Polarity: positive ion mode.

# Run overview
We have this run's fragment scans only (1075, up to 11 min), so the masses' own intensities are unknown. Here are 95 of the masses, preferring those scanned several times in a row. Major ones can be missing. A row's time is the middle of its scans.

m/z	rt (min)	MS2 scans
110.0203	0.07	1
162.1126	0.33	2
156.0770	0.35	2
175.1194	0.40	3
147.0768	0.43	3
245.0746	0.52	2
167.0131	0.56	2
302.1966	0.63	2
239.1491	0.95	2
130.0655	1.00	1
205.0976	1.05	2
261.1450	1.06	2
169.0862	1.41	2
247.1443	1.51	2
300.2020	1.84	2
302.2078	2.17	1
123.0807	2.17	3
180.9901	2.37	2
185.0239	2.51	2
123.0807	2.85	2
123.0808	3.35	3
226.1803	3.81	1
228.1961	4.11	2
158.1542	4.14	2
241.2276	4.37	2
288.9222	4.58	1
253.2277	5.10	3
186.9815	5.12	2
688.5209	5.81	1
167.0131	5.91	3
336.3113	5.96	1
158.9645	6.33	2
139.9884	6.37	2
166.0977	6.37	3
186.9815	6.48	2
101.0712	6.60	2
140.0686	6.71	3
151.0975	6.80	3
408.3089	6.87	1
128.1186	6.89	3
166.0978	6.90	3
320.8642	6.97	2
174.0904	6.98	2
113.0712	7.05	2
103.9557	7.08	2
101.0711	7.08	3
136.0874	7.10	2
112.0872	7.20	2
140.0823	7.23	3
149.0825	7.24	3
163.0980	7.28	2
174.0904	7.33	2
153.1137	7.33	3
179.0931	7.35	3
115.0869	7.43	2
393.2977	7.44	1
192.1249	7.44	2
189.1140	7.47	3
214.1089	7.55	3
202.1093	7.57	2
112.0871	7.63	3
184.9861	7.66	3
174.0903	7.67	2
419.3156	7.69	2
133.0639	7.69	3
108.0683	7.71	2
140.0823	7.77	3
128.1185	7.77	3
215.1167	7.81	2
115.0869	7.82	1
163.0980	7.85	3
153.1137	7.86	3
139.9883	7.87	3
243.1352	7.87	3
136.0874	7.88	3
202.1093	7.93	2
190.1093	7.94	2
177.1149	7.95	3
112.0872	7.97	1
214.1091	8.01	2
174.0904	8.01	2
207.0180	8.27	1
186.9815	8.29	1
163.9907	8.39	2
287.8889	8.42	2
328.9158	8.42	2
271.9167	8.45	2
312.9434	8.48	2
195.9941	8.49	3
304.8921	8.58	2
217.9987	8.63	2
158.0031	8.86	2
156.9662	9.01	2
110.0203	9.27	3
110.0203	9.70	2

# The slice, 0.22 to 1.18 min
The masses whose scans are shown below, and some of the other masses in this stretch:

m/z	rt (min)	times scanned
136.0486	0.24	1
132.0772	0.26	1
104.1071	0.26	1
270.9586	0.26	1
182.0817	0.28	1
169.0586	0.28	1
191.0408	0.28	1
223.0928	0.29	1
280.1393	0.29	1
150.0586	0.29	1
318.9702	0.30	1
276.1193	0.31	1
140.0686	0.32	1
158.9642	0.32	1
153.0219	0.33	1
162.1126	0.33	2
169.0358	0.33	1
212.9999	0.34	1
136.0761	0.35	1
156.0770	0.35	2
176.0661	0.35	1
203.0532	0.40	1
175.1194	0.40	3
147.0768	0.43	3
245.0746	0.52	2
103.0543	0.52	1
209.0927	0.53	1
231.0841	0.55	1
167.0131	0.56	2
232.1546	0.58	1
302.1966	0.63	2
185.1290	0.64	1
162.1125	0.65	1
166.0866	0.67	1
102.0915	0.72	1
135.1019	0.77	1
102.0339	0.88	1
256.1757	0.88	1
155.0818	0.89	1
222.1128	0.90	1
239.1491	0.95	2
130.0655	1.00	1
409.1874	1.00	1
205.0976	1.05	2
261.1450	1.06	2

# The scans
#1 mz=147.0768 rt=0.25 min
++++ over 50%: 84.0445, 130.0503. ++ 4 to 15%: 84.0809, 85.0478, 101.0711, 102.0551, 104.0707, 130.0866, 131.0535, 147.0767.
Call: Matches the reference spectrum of Glutamine. Formula C5H10N2O3, ion [M+H]+, structure C(N)(CCC(=N)O)C(=O)O.
Fragment ions: 84.0445 = C4H6NO+ (CH5NO2 lost); 101.0711 = C4H9N2O+ (CH2O2 lost); 102.0551 = C4H8NO2+ (CH3NO lost); 130.0503 = C5H8NO3+ (NH3 lost); 147.0767 = precursor

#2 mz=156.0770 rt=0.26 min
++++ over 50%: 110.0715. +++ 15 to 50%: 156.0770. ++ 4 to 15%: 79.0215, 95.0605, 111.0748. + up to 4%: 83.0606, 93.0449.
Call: [M+H]+ of histidine (C6H9N3O2); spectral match. NC(Cc1cnc[nH]1)C(=O)O.
Fragment ions: 83.0606 = C4H7N2+ (piece *Cc1cnc[nH]1); 93.0449 = C5H5N2+ (CH5NO2 lost); 95.0605 = C5H7N2+ (CH3NO2 lost); 110.0715 = C5H8N3+ histidine immonium; 156.0770 = precursor

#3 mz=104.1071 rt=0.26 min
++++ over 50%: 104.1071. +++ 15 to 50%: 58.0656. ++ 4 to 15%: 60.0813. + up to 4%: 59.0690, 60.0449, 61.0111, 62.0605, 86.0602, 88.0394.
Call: [M]+ of C5H14NO: Choline, C[N+](C)(C)CCO. Likely class: Organonitrogen compounds.
Fragment ions: 58.0656 = C3H8N+ dimethyliminium; 60.0449 = C2H6NO+ (C3H8 lost); 60.0813 = C3H10N+ protonated trimethylamine; 62.0605 = C2H8NO+ (C3H6 lost); 104.1071 = precursor
Structure candidates for C5H14NO [M]+, most likely first: Choline, C[N+](C)(C)CCO 91%; something else 9%

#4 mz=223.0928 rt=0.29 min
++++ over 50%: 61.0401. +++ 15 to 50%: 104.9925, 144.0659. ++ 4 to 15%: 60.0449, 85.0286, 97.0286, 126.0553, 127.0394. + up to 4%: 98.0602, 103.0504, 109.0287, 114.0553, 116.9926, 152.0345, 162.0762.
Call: C7H15N2O6+; most likely C7H14N2O6 as [M+H]+. No structure assigned. Likely class: Organooxygen compounds.
Fragment ions: 60.0449 = C2H6NO+; 85.0286 = C4H5O2+; 97.0286 = C5H5O2+; 126.0553 = C6H8NO2+; 127.0394 = C6H7O3+; 144.0659 = C6H10NO3+ (CH5NO3 lost)
Structure candidates for C7H14N2O6 [M+H]+, most likely first: NC(=O)NC1OC(CO)C(O)C(O)C1O 49%; something else 51%

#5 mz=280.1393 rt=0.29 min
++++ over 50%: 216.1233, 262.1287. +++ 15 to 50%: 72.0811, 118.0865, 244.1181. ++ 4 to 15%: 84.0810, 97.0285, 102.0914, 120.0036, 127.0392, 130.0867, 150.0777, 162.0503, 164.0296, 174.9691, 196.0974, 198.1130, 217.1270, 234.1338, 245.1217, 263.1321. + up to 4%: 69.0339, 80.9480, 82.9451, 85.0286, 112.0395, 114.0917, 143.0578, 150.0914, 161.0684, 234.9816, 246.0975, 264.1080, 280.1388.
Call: C11H22NO7+; most likely C11H21NO7 as [M+H]+. No structure assigned. Likely class: Carboxylic acids and derivatives.
Fragment ions: 72.0811 = C4H10N+; 84.0810 = C5H10N+; 97.0285 = C5H5O2+; 102.0914 = C5H12NO+; 118.0865 = C5H12NO2+; 127.0392 = C6H7O3+; 130.0867 = C6H12NO2+; 196.0974 = C10H14NO3+; 198.1130 = C10H16NO3+; 216.1233 = C10H18NO4+ (CH2O2 + H2O lost); 234.1338 = C10H20NO5+ (CH2O2 lost); 244.1181 = C11H18NO5+ (2 H2O lost); 262.1287 = C11H20NO6+ (H2O lost); 280.1388 = precursor
Structure candidates for C11H21NO7 [M+H]+, most likely first: N-(1-Deoxy-1-fructosyl)valine, CC(C)C(NCC1(O)OC(CO)C(O)C1O)C(=O)O 16%; CC(C)C(NCC(=O)C(O)C(O)C(O)CO)C(=O)O 8%; N-(1-deoxy-fructopyranos-1-yl)-valine betaine, CC(C)C(NCC1(O)OCC(O)C(O)C1O)C(=O)O 7%; something else 69%

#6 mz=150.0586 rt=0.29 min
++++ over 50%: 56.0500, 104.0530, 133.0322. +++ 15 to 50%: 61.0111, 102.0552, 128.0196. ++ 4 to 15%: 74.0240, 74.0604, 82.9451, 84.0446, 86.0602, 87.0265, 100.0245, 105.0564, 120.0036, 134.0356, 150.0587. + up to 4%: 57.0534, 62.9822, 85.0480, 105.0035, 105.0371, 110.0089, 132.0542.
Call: Methionine, C5H11NO2S, [M+H]+, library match (level 2). SMILES CSCCC(N)C(=O)O.
Fragment ions: 56.0500 = C3H6N+ (C2H6O2S lost); 61.0111 = C2H5S+ (C3H7NO2 lost); 74.0240 = C2H4NO2+ (C3H8S lost); 74.0604 = C3H8NO+ (C2H4OS lost); 84.0446 = C4H6NO+; 87.0265 = C4H7S+ (CH5NO2 lost); 102.0552 = C4H8NO2+ (CH4S lost); 104.0530 = C4H10NS+ (CH2O2 lost); 105.0371 = C4H9OS+ (CH3NO lost); 133.0322 = C5H9O2S+ (NH3 lost); 150.0587 = precursor

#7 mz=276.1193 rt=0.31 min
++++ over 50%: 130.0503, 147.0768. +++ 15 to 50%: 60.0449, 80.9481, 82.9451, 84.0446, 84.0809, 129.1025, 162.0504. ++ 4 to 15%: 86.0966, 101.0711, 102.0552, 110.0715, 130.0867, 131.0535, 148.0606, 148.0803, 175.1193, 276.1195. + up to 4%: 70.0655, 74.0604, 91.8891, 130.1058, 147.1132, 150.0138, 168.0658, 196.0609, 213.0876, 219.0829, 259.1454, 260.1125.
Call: The ion is C10H18N3O6+. Likely class: Carboxylic acids and derivatives.
Fragment ions: 60.0449 = C2H6NO+; 84.0446 = C4H6NO+; 84.0809 = C5H10N+; 86.0966 = C5H12N+; 101.0711 = C4H9N2O+; 102.0552 = C4H8NO2+; 110.0715 = C5H8N3+; 129.1025 = C6H13N2O+; 130.0503 = C5H8NO3+; 130.0867 = C6H12NO2+; 147.0768 = C5H11N2O3+; 148.0606 = C5H10NO4+; 162.0504 = C4H8N3O4+; 276.1195 = precursor

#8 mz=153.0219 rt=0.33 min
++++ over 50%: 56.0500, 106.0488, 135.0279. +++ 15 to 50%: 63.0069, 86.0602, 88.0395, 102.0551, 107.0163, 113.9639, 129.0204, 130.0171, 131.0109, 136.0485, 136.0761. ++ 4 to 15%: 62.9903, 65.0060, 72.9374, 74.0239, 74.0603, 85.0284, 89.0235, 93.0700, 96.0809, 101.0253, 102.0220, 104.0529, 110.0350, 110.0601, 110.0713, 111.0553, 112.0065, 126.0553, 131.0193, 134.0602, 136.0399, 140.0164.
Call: Ion formula probably C4H9O4S+. The call may need more than this one scan. Much of the strong signal is not assigned to this ion.

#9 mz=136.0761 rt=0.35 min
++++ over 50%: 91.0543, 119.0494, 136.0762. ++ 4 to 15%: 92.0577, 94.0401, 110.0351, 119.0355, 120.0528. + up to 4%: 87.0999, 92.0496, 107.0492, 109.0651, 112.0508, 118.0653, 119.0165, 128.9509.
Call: The ion is C8H10NO+.
Fragment ions: 91.0543 = C7H7+ (CH3NO lost); 119.0494 = C8H7O+ (NH3 lost); 136.0762 = precursor

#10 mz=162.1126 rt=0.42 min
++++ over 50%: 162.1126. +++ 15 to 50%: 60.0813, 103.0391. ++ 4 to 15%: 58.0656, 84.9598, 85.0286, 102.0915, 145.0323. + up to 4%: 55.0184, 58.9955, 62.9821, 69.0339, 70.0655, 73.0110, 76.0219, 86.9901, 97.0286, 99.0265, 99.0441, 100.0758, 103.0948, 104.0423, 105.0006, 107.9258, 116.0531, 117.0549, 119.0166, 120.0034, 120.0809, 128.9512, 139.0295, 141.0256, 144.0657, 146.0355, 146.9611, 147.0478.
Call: The ion is C7H16NO3+.
Fragment ions: 55.0184 = C3H3O+; 58.0656 = C3H8N+; 60.0813 = C3H10N+; 69.0339 = C4H5O+; 85.0286 = C4H5O2+; 102.0915 = C5H12NO+ (C2H4O2 lost); 103.0391 = C4H7O3+ (C3H9N lost); 117.0549 = C5H9O3+ (C2H7N lost); 162.1126 = precursor

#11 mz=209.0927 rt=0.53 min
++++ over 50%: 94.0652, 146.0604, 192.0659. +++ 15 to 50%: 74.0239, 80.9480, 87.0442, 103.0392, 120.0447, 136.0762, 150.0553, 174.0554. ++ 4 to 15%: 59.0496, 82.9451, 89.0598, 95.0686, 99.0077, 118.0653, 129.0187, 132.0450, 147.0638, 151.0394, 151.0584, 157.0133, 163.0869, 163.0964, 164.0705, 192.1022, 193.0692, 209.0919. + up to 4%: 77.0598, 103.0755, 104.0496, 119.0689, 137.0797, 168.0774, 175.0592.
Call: C10H12N2O3, [M+H]+: Kynurenine or an isomer (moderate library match). Nc1ccccc1C(=O)CC(N)C(=O)O.
Fragment ions: 74.0239 = C2H4NO2+; 94.0652 = C6H8N+; 99.0077 = C4H3O3+; 104.0496 = C7H6N+; 118.0653 = C8H8N+ (C2H5NO3 lost); 120.0447 = C7H6NO+ (C3H7NO2 lost); 132.0450 = C8H6NO+ (C2H7NO2 lost); 136.0762 = C8H10NO+ (C2H3NO2 lost); 146.0604 = C9H8NO+ (CH5NO2 lost); 150.0553 = C8H8NO2+ (C2H5NO lost); 163.0869 = C9H11N2O+ (CH2O2 lost); 164.0705 = C9H10NO2+ (CH3NO lost); 174.0554 = C10H8NO2+ (H2O + NH3 lost); 192.0659 = C10H10NO3+ (NH3 lost); 209.0919 = precursor

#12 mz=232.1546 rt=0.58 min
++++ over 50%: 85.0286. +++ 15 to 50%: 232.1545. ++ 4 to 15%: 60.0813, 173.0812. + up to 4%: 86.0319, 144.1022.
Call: [M+H]+ of CAR 4:0, C11H21NO4; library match, given at the level the spectrum supports.
Fragment ions: 60.0813 = C3H10N+; 85.0286 = C4H5O2+; 144.1022 = C7H14NO2+ (C4H8O2 lost); 173.0812 = C8H13O4+ (C3H9N lost); 232.1545 = precursor

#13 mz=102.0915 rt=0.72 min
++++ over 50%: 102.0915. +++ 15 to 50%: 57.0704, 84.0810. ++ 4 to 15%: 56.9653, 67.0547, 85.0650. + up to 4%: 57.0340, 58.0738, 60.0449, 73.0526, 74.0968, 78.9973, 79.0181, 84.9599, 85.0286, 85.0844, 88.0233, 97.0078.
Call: The ion is C5H12NO+. Possibly formed in the source.
Fragment ions: 57.0340 = C3H5O+ (C2H7N lost); 57.0704 = C4H9+ (CH3NO lost); 60.0449 = C2H6NO+ (C3H6 lost); 67.0547 = C5H7+ (H2O + NH3 lost); 84.0810 = C5H10N+ (H2O lost); 85.0650 = C5H9O+ (NH3 lost); 102.0915 = precursor

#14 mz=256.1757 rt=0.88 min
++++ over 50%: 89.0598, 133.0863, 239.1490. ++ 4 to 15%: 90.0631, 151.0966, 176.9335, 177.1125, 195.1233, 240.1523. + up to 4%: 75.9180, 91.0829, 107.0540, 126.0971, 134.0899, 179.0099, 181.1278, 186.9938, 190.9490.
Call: [M+NH4]+ of C10H22O6: pentaethylene glycol, OCCOCCOCCOCCOCCO. Likely class: Organooxygen compounds.
Fragment ions: 89.0598 = C4H9O2+ (piece *CCOCCO); 133.0863 = C6H13O3+ (piece *CCOCCOCCO); 151.0966 = C6H15O4+ (piece *OCCOCCOCCO); 177.1125 = C8H17O4+ (piece *CCOCCOCCOCCO); 195.1233 = C8H19O5+ (piece *OCCOCCOCCOCCO); 239.1490 = C10H23O6+ (NH3 lost)
Structure candidates for C10H22O6 [M+NH4]+, most likely first: pentaethylene glycol, OCCOCCOCCOCCOCCO 90%; something else 10%

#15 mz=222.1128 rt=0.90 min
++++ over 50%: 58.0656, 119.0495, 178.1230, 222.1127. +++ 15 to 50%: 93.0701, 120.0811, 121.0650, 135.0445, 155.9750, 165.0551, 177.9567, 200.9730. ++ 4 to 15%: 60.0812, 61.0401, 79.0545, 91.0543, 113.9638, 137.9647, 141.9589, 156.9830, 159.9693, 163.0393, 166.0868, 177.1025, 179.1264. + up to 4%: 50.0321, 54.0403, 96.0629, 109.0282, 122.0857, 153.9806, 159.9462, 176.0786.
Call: The ion is C12H16NO3+.
Fragment ions: 58.0656 = C3H8N+; 60.0812 = C3H10N+; 79.0545 = C6H7+; 91.0543 = C7H7+; 93.0701 = C7H9+; 109.0282 = C6H5O2+; 119.0495 = C8H7O+; 120.0811 = C8H10N+; 121.0650 = C8H9O+; 135.0445 = C8H7O2+ (C4H9NO lost); 163.0393 = C9H7O3+ (C3H9N lost); 165.0551 = C9H9O3+ (C3H7N lost); 166.0868 = C9H12NO2+ (C3H4O lost); 178.1230 = C11H16NO+ (CO2 lost); 222.1127 = precursor

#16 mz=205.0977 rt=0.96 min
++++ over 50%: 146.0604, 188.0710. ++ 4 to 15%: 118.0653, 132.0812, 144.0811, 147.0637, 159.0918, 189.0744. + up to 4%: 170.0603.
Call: Tryptophan, C11H12N2O2, [M+H]+, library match (level 2). SMILES NC(Cc1c[nH]c2ccccc12)C(=O)O The spectrum does not separate it from O=C(O)CNCc1c[nH]c2ccccc12.
Fragment ions: 118.0653 = C8H8N+ (C3H5NO2 lost); 132.0812 = C9H10N+ (C2H3NO2 lost); 144.0811 = C10H10N+ (CH3NO2 lost); 146.0604 = C9H8NO+ (C2H5NO lost); 159.0918 = C10H11N2+ (CH2O2 lost); 170.0603 = C11H8NO+ (H2O + NH3 lost); 188.0710 = C11H10NO2+ (NH3 lost)

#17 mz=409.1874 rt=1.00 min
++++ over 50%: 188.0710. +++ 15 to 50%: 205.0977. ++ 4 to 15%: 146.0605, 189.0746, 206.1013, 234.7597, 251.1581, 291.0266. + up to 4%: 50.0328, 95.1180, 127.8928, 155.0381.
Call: Elutes with scan 16, and the two masses fit one molecule, C11H12N2O2, as [M+H]+ there and [2M+H]+ here. The ion is then C22H25N4O4+.
Fragment ions: 146.0605 = C9H8NO+; 188.0710 = C11H10NO2+; 205.0977 = C11H13N2O2+

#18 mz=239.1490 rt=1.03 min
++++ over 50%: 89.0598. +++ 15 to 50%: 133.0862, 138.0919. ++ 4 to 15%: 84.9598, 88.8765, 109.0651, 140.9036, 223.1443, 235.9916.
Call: Comes out with scan 14, and the two masses fit one molecule, C10H22O6, as [M+NH4]+ there and [M+H]+ here. [M+H]+ of C10H22O6, probably pentaethylene glycol, OCCOCCOCCOCCOCCO.
Fragment ions: 89.0598 = C4H9O2+ (piece *CCOCCO); 109.0651 = C7H9O+; 133.0862 = C6H13O3+ (piece *CCOCCOCCO)
Structure candidates for C10H22O6 [M+H]+, most likely first: pentaethylene glycol, OCCOCCOCCOCCOCCO 72%; something else 28%

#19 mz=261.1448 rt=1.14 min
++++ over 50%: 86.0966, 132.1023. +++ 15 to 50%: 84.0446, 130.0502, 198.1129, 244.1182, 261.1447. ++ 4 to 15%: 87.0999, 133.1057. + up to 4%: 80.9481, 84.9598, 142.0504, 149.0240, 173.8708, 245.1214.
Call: [M+H]+ of gamma-Glutamylleucine (C11H20N2O5); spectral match. CC(C)CC(NC(=O)CCC(N)C(=O)O)C(=O)O Regioisomers cannot be ruled out by MS2.
Fragment ions: 84.0446 = C4H6NO+; 86.0966 = C5H12N+; 130.0502 = C5H8NO3+; 132.1023 = C6H14NO2+; 142.0504 = C6H8NO3+; 198.1129 = C10H16NO3+ (CH5NO2 lost); 244.1182 = C11H18NO5+ (NH3 lost); 261.1447 = precursor

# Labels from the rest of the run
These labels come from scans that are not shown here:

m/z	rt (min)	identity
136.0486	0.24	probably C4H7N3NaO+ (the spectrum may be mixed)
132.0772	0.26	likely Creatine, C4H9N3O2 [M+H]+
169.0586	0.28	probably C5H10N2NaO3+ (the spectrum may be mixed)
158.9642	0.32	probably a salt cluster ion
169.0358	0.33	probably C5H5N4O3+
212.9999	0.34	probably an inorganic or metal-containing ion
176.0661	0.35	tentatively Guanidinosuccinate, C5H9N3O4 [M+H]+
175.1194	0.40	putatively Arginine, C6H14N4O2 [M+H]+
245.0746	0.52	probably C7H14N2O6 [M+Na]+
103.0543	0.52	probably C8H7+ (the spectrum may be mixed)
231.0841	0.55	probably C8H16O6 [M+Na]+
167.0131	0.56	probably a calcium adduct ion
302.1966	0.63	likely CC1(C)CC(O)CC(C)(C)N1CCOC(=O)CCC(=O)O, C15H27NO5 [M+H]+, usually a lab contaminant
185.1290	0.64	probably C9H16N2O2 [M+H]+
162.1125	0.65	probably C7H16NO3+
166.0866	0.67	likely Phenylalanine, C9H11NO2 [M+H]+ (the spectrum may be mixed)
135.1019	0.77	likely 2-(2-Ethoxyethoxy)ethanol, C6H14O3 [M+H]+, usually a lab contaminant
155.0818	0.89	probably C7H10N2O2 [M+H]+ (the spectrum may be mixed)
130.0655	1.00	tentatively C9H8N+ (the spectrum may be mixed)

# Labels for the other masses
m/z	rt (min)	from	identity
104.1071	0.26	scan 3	Choline, C5H14NO [M]+
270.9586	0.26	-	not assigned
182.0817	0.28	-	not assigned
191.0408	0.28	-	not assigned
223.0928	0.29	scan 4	probably C7H14N2O6 [M+H]+
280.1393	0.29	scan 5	probably C11H21NO7 [M+H]+
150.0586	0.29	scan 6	putatively Methionine, C5H11NO2S [M+H]+
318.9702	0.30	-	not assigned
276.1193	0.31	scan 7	C10H18N3O6+
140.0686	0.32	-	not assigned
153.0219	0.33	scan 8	tentatively C4H9O4S+ (the spectrum may be mixed)
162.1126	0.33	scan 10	C7H16NO3+
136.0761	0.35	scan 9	C8H10NO+
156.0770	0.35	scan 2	putatively histidine, C6H9N3O2 [M+H]+
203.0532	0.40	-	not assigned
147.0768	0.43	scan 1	putatively Glutamine, C5H10N2O3 [M+H]+
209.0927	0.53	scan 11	tentatively Kynurenine or an isomer, C10H12N2O3 [M+H]+
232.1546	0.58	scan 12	putatively CAR 4:0, C11H21NO4 [M+H]+
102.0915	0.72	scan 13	C5H12NO+
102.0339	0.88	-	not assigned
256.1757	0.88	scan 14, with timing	probably [M+NH4]+ of the molecule that gives 239.1491 (likely pentaethylene glycol), usually a lab contaminant
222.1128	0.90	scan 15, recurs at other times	C12H16NO3+ (perhaps background, or a peak's tail)
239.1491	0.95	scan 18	likely pentaethylene glycol, C10H22O6 [M+H]+, usually a lab contaminant
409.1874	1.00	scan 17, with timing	probably [2M+H]+ of the molecule that gives 205.0976 (putatively Tryptophan or an isomer)
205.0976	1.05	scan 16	putatively Tryptophan or an isomer, C11H12N2O2 [M+H]+
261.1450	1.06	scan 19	putatively gamma-Glutamylleucine or an isomer, C11H20N2O5 [M+H]+

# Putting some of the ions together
- At 0.95 min, 2 masses probably come from one molecule, likely pentaethylene glycol (C10H22O6), usually a lab contaminant: 239.1491 [M+H]+ and 256.1757 [M+NH4]+.
- At 1.05 min, 2 masses probably come from one molecule, putatively Tryptophan or an isomer (C11H12N2O2): 205.0976 [M+H]+ and 409.1874 [2M+H]+.